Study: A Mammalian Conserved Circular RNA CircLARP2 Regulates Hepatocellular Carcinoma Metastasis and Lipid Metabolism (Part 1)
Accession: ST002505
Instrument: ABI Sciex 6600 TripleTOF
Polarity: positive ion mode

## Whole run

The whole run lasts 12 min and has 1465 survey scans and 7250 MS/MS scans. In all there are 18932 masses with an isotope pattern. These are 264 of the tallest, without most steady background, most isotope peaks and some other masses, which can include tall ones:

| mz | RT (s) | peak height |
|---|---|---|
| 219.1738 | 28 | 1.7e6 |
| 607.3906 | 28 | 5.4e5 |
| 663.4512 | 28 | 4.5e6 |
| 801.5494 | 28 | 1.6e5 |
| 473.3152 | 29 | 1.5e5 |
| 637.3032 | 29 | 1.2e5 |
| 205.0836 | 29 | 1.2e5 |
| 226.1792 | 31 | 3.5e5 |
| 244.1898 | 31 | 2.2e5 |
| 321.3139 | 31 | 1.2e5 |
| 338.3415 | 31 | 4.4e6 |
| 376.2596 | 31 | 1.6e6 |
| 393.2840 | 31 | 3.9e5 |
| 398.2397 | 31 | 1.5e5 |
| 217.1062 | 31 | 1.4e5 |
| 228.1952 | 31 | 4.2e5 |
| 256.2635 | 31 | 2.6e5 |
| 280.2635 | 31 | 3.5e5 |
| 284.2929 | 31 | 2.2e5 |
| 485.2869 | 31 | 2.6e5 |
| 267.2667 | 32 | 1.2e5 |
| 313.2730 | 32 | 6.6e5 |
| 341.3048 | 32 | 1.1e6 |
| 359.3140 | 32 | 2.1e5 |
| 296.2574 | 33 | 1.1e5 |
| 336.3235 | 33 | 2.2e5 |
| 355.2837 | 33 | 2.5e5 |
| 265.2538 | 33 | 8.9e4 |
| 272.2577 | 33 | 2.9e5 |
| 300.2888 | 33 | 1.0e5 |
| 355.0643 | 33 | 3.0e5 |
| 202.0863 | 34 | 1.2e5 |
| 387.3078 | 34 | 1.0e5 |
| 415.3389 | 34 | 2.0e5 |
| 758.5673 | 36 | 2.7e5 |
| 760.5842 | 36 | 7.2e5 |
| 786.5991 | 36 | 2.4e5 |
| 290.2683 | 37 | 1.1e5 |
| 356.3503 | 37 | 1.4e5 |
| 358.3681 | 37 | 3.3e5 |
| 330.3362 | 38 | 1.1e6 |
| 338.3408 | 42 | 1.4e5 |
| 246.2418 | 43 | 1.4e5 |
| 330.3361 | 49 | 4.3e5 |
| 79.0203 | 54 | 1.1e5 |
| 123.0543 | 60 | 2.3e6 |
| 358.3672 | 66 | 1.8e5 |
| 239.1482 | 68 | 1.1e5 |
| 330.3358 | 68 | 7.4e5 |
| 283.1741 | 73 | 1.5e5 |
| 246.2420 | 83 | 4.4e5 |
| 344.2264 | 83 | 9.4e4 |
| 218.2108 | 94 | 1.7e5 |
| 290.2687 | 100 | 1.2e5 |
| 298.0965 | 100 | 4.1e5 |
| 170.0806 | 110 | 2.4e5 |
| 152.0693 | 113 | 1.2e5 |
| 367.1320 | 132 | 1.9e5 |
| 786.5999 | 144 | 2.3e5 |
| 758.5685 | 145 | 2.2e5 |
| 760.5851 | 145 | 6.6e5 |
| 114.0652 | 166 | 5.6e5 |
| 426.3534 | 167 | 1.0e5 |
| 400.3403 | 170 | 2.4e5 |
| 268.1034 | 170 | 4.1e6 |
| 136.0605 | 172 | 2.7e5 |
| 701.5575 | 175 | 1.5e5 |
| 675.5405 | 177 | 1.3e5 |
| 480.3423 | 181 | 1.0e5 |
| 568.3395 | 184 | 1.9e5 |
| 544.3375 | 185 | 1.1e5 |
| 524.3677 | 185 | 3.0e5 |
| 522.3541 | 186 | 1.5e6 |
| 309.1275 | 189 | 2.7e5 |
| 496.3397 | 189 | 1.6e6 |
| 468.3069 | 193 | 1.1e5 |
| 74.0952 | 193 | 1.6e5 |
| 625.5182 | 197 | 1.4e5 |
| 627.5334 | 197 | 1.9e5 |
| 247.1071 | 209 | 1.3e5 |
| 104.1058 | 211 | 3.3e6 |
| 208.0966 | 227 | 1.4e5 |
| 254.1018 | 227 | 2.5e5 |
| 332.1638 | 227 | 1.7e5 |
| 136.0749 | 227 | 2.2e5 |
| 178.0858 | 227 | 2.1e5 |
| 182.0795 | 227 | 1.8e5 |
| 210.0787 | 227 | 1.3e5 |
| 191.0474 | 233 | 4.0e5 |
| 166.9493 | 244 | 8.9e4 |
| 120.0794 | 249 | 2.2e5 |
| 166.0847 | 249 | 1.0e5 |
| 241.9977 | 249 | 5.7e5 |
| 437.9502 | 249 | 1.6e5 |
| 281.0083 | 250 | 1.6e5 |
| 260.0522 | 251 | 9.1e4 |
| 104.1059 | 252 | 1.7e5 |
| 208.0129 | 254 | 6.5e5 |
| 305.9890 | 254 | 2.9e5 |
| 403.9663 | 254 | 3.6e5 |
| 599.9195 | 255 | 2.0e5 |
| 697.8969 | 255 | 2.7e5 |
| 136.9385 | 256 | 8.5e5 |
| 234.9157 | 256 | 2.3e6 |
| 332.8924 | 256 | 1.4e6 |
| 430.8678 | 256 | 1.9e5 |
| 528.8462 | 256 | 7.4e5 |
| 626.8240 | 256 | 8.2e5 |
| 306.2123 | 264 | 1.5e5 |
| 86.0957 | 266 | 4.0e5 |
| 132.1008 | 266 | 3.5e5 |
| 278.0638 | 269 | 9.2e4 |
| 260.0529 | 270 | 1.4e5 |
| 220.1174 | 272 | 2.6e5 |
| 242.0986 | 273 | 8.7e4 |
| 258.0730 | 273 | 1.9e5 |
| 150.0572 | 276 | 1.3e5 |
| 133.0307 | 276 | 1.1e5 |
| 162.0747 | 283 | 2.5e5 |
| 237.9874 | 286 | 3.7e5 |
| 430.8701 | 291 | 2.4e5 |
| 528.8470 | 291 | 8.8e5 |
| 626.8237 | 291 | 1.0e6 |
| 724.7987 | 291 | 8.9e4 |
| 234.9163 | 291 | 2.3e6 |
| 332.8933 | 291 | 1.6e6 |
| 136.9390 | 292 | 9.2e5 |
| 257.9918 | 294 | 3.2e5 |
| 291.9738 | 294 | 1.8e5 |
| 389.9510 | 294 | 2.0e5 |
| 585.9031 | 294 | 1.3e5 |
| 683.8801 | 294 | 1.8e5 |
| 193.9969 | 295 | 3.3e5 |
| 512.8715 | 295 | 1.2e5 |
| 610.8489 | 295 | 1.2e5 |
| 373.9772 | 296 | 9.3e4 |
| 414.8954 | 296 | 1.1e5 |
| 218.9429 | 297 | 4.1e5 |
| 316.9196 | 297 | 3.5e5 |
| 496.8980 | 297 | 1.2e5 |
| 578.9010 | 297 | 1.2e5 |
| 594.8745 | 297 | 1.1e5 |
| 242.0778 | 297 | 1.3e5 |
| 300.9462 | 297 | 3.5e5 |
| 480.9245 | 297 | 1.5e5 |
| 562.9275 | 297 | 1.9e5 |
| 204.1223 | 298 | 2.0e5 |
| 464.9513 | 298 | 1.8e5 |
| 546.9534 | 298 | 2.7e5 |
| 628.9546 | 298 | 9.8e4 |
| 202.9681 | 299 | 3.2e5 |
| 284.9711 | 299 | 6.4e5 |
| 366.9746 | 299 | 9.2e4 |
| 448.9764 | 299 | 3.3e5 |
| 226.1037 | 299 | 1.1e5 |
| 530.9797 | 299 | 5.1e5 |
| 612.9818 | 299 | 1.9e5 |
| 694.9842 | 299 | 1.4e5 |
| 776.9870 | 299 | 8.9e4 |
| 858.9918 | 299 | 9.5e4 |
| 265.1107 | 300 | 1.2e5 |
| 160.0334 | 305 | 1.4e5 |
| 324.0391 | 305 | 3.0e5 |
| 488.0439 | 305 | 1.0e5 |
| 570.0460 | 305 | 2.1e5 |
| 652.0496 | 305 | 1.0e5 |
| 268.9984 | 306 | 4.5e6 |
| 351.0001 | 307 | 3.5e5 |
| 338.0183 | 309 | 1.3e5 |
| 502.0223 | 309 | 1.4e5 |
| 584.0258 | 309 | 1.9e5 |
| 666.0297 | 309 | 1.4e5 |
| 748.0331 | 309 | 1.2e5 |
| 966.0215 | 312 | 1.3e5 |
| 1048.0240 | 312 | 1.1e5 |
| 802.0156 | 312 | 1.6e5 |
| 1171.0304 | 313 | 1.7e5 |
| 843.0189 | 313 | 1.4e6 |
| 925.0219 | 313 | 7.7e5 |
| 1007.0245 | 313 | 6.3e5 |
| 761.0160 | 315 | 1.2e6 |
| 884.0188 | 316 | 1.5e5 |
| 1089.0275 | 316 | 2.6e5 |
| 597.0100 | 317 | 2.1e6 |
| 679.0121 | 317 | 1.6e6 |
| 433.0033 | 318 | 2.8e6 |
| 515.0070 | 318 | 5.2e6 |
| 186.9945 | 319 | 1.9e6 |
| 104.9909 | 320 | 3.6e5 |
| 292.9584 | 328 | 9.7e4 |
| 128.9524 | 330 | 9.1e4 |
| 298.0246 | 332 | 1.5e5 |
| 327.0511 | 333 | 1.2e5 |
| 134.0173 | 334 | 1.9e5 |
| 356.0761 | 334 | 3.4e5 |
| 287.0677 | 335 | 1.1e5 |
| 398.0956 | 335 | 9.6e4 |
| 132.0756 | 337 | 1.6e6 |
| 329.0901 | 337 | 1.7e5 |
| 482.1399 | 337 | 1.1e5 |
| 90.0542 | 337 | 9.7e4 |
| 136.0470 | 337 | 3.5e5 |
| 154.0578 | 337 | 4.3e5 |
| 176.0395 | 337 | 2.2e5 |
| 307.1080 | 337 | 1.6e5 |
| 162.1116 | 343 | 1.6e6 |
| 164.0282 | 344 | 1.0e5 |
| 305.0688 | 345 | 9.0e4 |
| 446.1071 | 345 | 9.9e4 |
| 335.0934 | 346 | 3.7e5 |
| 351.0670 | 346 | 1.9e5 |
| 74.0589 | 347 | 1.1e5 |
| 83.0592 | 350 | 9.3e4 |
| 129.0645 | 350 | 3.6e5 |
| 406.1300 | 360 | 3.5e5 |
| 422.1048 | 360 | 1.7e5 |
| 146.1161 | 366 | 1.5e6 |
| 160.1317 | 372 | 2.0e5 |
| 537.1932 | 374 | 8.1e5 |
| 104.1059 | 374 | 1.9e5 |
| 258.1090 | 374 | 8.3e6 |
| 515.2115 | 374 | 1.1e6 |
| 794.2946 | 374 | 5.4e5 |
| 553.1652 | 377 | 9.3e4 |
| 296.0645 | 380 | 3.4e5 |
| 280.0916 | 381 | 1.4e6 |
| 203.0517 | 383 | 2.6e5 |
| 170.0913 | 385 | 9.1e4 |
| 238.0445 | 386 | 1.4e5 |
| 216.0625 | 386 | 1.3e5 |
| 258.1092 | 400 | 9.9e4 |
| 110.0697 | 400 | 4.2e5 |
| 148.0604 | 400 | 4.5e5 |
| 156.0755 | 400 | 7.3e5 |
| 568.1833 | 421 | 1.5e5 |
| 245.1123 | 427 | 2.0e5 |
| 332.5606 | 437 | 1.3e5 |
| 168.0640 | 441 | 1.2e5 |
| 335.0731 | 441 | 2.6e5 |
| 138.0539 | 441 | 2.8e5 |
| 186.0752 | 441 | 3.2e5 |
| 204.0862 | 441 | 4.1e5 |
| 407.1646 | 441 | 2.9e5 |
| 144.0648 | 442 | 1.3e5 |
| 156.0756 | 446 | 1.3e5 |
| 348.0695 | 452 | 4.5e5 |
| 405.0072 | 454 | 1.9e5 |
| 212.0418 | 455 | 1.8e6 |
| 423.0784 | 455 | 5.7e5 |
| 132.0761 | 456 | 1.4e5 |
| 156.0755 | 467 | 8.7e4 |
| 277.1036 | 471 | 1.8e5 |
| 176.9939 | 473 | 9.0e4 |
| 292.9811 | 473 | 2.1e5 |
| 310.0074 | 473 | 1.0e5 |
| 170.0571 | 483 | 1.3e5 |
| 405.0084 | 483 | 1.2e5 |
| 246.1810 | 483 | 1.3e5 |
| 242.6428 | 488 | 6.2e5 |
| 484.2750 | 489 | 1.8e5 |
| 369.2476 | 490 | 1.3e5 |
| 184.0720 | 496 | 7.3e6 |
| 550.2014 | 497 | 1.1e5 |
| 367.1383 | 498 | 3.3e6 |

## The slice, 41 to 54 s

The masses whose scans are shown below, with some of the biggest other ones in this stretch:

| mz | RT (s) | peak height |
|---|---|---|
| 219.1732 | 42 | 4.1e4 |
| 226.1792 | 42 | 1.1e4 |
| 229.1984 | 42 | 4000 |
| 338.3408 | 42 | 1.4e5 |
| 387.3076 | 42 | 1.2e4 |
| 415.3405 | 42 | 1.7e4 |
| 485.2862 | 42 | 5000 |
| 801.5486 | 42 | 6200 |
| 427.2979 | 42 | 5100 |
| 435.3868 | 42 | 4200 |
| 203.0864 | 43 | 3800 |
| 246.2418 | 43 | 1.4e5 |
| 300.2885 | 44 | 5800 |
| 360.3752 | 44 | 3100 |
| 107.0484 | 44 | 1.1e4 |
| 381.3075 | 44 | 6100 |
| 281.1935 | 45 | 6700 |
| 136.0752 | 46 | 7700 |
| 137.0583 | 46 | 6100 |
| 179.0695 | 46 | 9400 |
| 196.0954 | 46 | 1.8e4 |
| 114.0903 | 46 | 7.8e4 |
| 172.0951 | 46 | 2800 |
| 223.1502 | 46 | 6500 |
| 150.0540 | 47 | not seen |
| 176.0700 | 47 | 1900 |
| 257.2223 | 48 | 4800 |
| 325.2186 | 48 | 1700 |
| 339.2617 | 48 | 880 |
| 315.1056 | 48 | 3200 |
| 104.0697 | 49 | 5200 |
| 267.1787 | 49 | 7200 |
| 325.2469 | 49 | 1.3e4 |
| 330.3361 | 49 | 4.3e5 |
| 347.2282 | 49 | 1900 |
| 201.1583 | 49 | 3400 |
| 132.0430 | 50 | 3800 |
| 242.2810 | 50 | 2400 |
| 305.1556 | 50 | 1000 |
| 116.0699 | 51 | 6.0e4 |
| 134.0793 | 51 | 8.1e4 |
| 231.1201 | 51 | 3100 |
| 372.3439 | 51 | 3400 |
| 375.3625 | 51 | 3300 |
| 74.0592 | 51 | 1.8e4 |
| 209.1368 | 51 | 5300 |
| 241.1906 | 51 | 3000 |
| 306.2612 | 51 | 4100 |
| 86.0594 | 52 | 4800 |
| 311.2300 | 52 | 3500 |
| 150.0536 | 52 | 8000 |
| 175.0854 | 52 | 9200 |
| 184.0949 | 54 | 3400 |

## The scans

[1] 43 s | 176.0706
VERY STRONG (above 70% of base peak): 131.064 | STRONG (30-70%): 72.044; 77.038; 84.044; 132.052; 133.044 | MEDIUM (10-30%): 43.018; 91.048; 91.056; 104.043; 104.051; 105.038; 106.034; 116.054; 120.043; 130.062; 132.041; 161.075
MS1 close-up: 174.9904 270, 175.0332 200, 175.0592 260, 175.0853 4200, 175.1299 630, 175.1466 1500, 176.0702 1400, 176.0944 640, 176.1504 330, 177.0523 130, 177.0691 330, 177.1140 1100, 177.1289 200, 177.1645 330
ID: Ion formula probably C10H10NO2+. Much of the strong signal is not assigned to this ion.

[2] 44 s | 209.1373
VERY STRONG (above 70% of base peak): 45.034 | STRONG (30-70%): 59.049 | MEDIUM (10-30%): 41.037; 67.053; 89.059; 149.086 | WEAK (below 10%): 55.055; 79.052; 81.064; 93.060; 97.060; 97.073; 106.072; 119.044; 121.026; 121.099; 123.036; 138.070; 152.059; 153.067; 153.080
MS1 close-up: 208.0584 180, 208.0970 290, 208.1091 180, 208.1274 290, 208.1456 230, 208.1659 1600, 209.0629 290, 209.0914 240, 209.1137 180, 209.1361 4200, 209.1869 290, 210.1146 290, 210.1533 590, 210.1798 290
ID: Tentatively COCCOCCOCCOCCO (C9H20O5, [M+H]+). Confidence 0.52.
Chance of each structure for C9H20O5 [M+H]+: COCCOCCOCCOCCO, p=0.52 | other, p=0.48
Fragment ions: m/z 41.037 C3H5+ | m/z 45.034 C2H5O+ (C7H16O4 lost) | m/z 55.055 C4H7+ | m/z 59.049 C3H7O+ (C6H14O4 lost) | m/z 67.053 C5H7+ | m/z 89.059 C4H9O2+ (C5H12O3 lost)

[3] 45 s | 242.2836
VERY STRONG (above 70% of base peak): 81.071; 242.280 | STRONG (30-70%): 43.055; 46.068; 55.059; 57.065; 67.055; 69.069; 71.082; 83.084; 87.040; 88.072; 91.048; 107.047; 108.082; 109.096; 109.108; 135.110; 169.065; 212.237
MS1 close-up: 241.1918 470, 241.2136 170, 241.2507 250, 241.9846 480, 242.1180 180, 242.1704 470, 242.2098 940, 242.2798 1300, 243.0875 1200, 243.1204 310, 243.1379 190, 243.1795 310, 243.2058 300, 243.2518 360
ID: Ion formula probably C16H36N+.

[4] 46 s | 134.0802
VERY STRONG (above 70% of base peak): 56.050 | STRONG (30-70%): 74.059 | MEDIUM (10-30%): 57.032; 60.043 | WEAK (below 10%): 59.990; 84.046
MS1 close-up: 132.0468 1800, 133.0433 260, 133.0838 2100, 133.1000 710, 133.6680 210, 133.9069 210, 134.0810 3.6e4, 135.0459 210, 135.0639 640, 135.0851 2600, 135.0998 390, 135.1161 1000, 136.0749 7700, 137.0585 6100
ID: C5H12NO3+; most likely C5H11NO3 as [M+H]+. No structure assigned. Confidence 0.99.
Chance of each structure for C5H11NO3 [M+H]+: methyl (2S,3S)-2-amino-3-hydroxybutanoate, COC(=O)C(N)C(C)O, p=0.19 | N-(1,1-dihydroxypropan-2-yl)acetamide, CC(=O)NC(C)C(O)O, p=0.15 | other, p=0.66
Fragment ions: m/z 56.050 C3H6N+ (C2H6O3 lost) | m/z 57.032 C3H5O+ (C2H7NO2 lost) | m/z 74.059 C3H8NO+ (C2H4O2 lost)

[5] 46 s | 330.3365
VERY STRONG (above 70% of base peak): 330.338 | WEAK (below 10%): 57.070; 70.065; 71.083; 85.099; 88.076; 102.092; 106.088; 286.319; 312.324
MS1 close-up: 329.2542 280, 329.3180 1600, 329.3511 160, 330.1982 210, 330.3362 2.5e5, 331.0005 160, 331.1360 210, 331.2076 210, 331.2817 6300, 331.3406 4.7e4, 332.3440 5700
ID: Ion formula C20H44NO2+; adduct and structure open. Confidence 1.00.
Fragment ions: m/z 57.070 C4H9+ | m/z 312.324 C20H42NO+ (H2O lost) | m/z 330.338 precursor

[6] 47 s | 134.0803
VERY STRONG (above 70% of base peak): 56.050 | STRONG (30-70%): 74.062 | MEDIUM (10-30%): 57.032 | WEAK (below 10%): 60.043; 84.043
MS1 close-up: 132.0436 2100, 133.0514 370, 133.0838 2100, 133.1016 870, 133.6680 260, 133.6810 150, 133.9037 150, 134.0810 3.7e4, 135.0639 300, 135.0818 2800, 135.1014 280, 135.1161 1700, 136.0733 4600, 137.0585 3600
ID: C5H12NO3+; most likely C5H11NO3 as [M+H]+. No structure assigned. Confidence 0.99. Likely class: Carboxylic acids and derivatives.
Chance of each structure for C5H11NO3 [M+H]+: methyl (2S,3S)-2-amino-3-hydroxybutanoate, COC(=O)C(N)C(C)O, p=0.19 | N-(1,1-dihydroxypropan-2-yl)acetamide, CC(=O)NC(C)C(O)O, p=0.15 | other, p=0.66
Fragment ions: m/z 56.050 C3H6N+ (C2H6O3 lost) | m/z 57.032 C3H5O+ (C2H7NO2 lost)

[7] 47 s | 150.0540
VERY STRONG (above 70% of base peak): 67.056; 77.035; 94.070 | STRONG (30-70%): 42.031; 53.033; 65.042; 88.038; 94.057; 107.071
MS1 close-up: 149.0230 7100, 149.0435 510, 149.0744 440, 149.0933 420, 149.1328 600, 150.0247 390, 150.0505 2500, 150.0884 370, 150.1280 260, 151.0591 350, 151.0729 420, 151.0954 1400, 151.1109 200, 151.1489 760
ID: Ion formula probably C8H8NO2+. This scan alone may not settle the call. Much of the strong signal is not assigned to this ion.

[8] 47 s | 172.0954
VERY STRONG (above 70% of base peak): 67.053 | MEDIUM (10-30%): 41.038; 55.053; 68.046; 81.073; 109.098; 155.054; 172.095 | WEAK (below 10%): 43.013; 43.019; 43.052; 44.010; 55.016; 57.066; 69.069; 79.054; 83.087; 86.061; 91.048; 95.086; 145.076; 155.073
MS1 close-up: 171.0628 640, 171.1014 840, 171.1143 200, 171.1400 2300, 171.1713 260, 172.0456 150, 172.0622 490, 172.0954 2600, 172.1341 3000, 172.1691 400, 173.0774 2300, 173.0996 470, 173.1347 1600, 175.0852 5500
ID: Tentative formulas, best first: C8H14NO3+ 0.34. Low-mass fragments fit 79.054 C6H7+, 69.069 C5H9+, 55.053 C4H7+, 41.038 C3H5+. The spectrum may be mixed.

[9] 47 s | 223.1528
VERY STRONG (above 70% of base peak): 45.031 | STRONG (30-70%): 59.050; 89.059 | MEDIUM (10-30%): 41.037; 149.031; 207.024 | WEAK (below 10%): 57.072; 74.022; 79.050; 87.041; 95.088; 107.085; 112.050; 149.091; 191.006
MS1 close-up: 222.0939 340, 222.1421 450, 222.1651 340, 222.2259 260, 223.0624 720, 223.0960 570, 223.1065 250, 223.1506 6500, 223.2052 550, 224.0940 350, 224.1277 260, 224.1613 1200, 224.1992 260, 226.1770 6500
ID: C10H23O5+; most likely C10H22O5 as [M+H]+. No structure assigned. Much of the strong signal is not assigned to this ion.

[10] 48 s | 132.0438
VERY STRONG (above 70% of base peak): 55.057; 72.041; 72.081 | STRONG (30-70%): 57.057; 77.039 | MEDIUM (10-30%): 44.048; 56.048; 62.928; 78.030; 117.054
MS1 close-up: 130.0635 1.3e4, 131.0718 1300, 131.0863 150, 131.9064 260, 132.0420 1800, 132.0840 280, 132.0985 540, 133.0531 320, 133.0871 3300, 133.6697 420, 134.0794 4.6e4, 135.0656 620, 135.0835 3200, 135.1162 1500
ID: Ion formula C8H6NO+; adduct and structure open. Another ion of the same compound would help confirm this. Much of the strong signal is not assigned to this ion.

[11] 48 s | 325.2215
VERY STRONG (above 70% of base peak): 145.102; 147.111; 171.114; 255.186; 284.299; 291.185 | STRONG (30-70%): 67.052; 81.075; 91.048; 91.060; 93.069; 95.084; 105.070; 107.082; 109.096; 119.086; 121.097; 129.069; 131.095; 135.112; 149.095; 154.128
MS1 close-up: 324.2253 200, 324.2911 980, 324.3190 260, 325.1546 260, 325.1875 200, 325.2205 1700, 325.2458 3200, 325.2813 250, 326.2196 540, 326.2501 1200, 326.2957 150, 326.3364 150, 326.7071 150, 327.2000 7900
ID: Ion formula probably C15H33O7+. The call may need more than this one scan. Much of the strong signal is not assigned to this ion. The spectrum may be mixed.

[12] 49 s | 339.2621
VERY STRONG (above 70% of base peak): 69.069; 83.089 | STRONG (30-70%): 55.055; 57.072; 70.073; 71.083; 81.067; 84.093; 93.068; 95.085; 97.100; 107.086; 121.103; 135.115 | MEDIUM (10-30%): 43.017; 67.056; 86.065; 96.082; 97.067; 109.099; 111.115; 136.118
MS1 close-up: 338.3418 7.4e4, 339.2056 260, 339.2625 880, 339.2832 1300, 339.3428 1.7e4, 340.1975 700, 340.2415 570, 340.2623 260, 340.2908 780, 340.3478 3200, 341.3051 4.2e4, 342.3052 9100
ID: Low-mass fragments fit 107.086 C8H11+, 97.100 C7H13+, 69.069 C5H9+, 55.055 C4H7+, 43.017 C2H3O+. The spectrum may be mixed.

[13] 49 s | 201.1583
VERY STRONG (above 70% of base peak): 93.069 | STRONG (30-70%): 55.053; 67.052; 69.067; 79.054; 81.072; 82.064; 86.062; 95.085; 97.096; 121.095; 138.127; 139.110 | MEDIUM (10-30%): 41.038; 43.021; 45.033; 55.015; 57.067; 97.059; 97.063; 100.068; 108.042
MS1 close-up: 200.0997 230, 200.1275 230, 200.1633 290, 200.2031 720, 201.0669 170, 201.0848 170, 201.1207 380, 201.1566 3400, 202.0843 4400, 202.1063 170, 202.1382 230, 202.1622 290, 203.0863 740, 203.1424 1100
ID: C10H21N2O2+; most likely C10H20N2O2 as [M+H]+. No structure assigned.

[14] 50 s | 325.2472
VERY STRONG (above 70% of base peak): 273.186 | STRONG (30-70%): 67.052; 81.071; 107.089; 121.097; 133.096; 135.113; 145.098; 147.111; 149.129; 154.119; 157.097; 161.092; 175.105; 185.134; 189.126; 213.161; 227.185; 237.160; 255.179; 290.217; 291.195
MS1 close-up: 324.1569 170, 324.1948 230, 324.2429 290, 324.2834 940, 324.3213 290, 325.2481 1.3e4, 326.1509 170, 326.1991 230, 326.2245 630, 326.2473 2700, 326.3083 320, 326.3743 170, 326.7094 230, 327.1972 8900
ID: Ion formula probably C18H33N2O3+. The call may need more than this one scan.

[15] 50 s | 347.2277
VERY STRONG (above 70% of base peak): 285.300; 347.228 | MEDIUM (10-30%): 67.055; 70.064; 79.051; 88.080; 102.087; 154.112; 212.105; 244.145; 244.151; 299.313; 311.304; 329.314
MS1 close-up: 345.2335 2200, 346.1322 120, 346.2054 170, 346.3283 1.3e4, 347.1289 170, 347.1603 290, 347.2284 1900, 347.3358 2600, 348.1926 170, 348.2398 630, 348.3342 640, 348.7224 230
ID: Low-mass fragments fit 70.064 C4H8N+, 67.055 C5H7+. Commonly read as 70.064 (proline immonium), though other structures fit. The spectrum may be mixed.

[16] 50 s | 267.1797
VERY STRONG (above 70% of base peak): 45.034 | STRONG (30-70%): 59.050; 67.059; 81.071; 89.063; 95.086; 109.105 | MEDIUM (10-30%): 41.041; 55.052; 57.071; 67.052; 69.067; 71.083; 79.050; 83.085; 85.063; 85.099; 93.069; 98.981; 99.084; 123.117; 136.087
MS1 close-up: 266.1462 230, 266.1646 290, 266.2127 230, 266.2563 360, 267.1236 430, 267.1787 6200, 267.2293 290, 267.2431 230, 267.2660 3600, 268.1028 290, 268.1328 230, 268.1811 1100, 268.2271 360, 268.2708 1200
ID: Ion formula probably C12H27O6+. The call may need more than this one scan. Much of the strong signal is not assigned to this ion.

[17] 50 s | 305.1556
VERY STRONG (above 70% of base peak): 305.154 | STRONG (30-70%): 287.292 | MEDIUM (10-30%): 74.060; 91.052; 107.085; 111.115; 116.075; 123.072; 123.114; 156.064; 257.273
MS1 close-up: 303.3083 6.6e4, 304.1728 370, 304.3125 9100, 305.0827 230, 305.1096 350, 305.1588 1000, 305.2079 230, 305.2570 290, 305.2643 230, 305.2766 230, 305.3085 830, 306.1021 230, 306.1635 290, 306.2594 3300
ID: Ion formula probably C12H26NaO7+. Another ion of the same compound would help confirm this.

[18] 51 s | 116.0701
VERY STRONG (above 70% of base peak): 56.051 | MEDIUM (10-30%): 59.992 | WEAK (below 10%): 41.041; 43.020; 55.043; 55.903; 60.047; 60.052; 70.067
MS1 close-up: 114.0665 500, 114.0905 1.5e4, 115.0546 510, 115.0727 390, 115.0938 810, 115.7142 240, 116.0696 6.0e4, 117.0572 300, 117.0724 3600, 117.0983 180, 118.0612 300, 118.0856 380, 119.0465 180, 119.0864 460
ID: C5H10NO2+; most likely C5H11NO3 as [M+H-H2O]+. No structure assigned. Another ion of the same compound would help confirm this. Confidence 0.87.
Fragment ions: m/z 56.051 C3H6N+ (C2H4O2 lost)

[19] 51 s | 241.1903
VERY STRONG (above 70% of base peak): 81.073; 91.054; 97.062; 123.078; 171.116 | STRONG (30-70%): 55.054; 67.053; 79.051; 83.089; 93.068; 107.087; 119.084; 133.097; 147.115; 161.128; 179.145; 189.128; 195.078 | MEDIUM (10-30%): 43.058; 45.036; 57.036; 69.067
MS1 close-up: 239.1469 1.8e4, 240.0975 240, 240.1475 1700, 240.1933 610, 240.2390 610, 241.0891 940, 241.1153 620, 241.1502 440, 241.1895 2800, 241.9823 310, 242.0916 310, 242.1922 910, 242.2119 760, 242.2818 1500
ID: Low-mass fragments fit 55.054 C4H7+.

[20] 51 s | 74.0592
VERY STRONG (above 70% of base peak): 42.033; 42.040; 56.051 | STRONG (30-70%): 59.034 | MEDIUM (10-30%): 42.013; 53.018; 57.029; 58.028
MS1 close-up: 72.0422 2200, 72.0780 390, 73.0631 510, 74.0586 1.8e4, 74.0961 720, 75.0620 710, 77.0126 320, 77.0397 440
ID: Appears at about the same time as scan 4, whose fragments include this mass, so it may be a piece formed before the scan. From this scan alone: C3H8NO+; most likely C3H7NO as [M+H]+. No structure assigned. Confidence 0.76.
Chance of each structure for C3H7NO [M+H]+: Dimethylformamide, CN(C)C=O, p=0.12 | N-Methylacetamide, CNC(C)=O, p=0.04 | other, p=0.84
Fragment ions: m/z 42.033 C2H4N+ (CH4O lost) | m/z 56.051 C3H6N+ (H2O lost) | m/z 58.028 C2H4NO+ (CH4 lost)

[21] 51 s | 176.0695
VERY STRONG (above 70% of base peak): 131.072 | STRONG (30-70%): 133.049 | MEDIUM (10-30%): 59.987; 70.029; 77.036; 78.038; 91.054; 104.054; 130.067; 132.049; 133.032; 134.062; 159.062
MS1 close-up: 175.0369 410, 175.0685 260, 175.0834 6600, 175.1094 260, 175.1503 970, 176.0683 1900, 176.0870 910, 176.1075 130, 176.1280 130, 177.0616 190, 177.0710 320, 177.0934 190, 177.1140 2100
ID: Ion formula probably C10H10NO2+. Much of the strong signal is not assigned to this ion.

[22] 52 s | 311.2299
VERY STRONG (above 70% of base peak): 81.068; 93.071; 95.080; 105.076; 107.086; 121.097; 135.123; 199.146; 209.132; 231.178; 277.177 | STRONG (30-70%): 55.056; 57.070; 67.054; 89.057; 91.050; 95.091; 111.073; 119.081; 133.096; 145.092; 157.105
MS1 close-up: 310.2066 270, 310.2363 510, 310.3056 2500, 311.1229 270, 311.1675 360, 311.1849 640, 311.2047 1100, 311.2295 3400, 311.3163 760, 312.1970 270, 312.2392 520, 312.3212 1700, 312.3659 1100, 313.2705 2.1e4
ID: Tentative formulas, best first: C17H31N2O3+ 0.35. Low-mass fragments fit 133.096 C5H13N2O2+, 107.086 C8H11+, 93.071 C7H9+, 57.070 C4H9+. The spectrum may be mixed.

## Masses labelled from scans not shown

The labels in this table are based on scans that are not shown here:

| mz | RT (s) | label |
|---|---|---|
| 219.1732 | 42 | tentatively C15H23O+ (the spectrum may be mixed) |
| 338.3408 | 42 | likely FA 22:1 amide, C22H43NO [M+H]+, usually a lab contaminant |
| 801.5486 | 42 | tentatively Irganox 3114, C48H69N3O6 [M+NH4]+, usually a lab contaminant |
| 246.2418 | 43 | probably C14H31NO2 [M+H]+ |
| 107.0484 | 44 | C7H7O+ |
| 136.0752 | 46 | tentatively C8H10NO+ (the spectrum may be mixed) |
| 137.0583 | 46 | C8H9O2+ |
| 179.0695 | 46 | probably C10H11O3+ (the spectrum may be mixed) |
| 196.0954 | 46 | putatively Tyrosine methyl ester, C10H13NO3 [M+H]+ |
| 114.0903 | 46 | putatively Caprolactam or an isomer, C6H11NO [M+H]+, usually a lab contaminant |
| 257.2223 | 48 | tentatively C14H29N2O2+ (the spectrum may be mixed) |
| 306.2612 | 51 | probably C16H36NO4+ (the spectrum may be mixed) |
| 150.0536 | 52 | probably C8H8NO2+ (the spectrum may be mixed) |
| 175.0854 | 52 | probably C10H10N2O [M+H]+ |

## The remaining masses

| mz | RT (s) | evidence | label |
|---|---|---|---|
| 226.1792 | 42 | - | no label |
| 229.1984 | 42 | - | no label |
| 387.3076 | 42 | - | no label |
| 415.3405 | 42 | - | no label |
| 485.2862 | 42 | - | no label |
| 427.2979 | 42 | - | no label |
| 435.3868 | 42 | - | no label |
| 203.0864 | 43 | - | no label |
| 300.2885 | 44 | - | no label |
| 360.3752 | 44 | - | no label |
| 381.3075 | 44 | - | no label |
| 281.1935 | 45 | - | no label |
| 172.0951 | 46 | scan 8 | no label |
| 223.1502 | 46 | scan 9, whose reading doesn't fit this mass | no label |
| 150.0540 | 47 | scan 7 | tentatively C8H8NO2+ (the spectrum may be mixed) (not in the survey scan, so doubtful) |
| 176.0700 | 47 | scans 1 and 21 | tentatively C10H10NO2+ (the spectrum may be mixed) |
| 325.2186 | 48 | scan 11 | tentatively C15H33O7+ (the spectrum may be mixed) |
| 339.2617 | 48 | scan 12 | no label |
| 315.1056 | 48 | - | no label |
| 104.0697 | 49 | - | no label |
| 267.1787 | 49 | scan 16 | tentatively C12H27O6+ (the spectrum may be mixed) |
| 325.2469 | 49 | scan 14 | tentatively C18H33N2O3+ |
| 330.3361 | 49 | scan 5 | C20H44NO2+ |
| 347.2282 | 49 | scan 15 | no label |
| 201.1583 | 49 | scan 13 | probably C10H20N2O2 [M+H]+ |
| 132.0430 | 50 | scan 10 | probably C8H6NO+ (the spectrum may be mixed) |
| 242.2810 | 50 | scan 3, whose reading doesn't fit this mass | no label |
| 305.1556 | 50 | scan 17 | tentatively C12H26NaO7+ |
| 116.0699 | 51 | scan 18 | probably C5H11NO3 [M+H-H2O]+ |
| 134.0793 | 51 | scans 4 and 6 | probably C5H11NO3 [M+H]+ |
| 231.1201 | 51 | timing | probably [M+Na]+ of the molecule that gives 209.1368 (tentatively COCCOCCOCCOCCO), usually a lab contaminant |
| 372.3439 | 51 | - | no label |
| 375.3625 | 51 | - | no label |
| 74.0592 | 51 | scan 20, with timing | C3H8NO+, probably an in-source fragment of the molecule that gives 134.0793 (C5H11NO3) |
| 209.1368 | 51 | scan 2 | tentatively COCCOCCOCCOCCO, C9H20O5 [M+H]+, usually a lab contaminant |
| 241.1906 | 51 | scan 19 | no label |
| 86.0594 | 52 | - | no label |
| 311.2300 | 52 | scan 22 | no label |
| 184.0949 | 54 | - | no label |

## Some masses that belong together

- At 51 s, 2 masses probably come from one molecule, C5H11NO3: 134.0793 [M+H]+ and 74.0592 fragment.
- At 51 s, 2 masses probably come from one molecule, tentatively COCCOCCOCCOCCO (C9H20O5), usually a lab contaminant: 209.1368 [M+H]+ and 231.1201 [M+Na]+.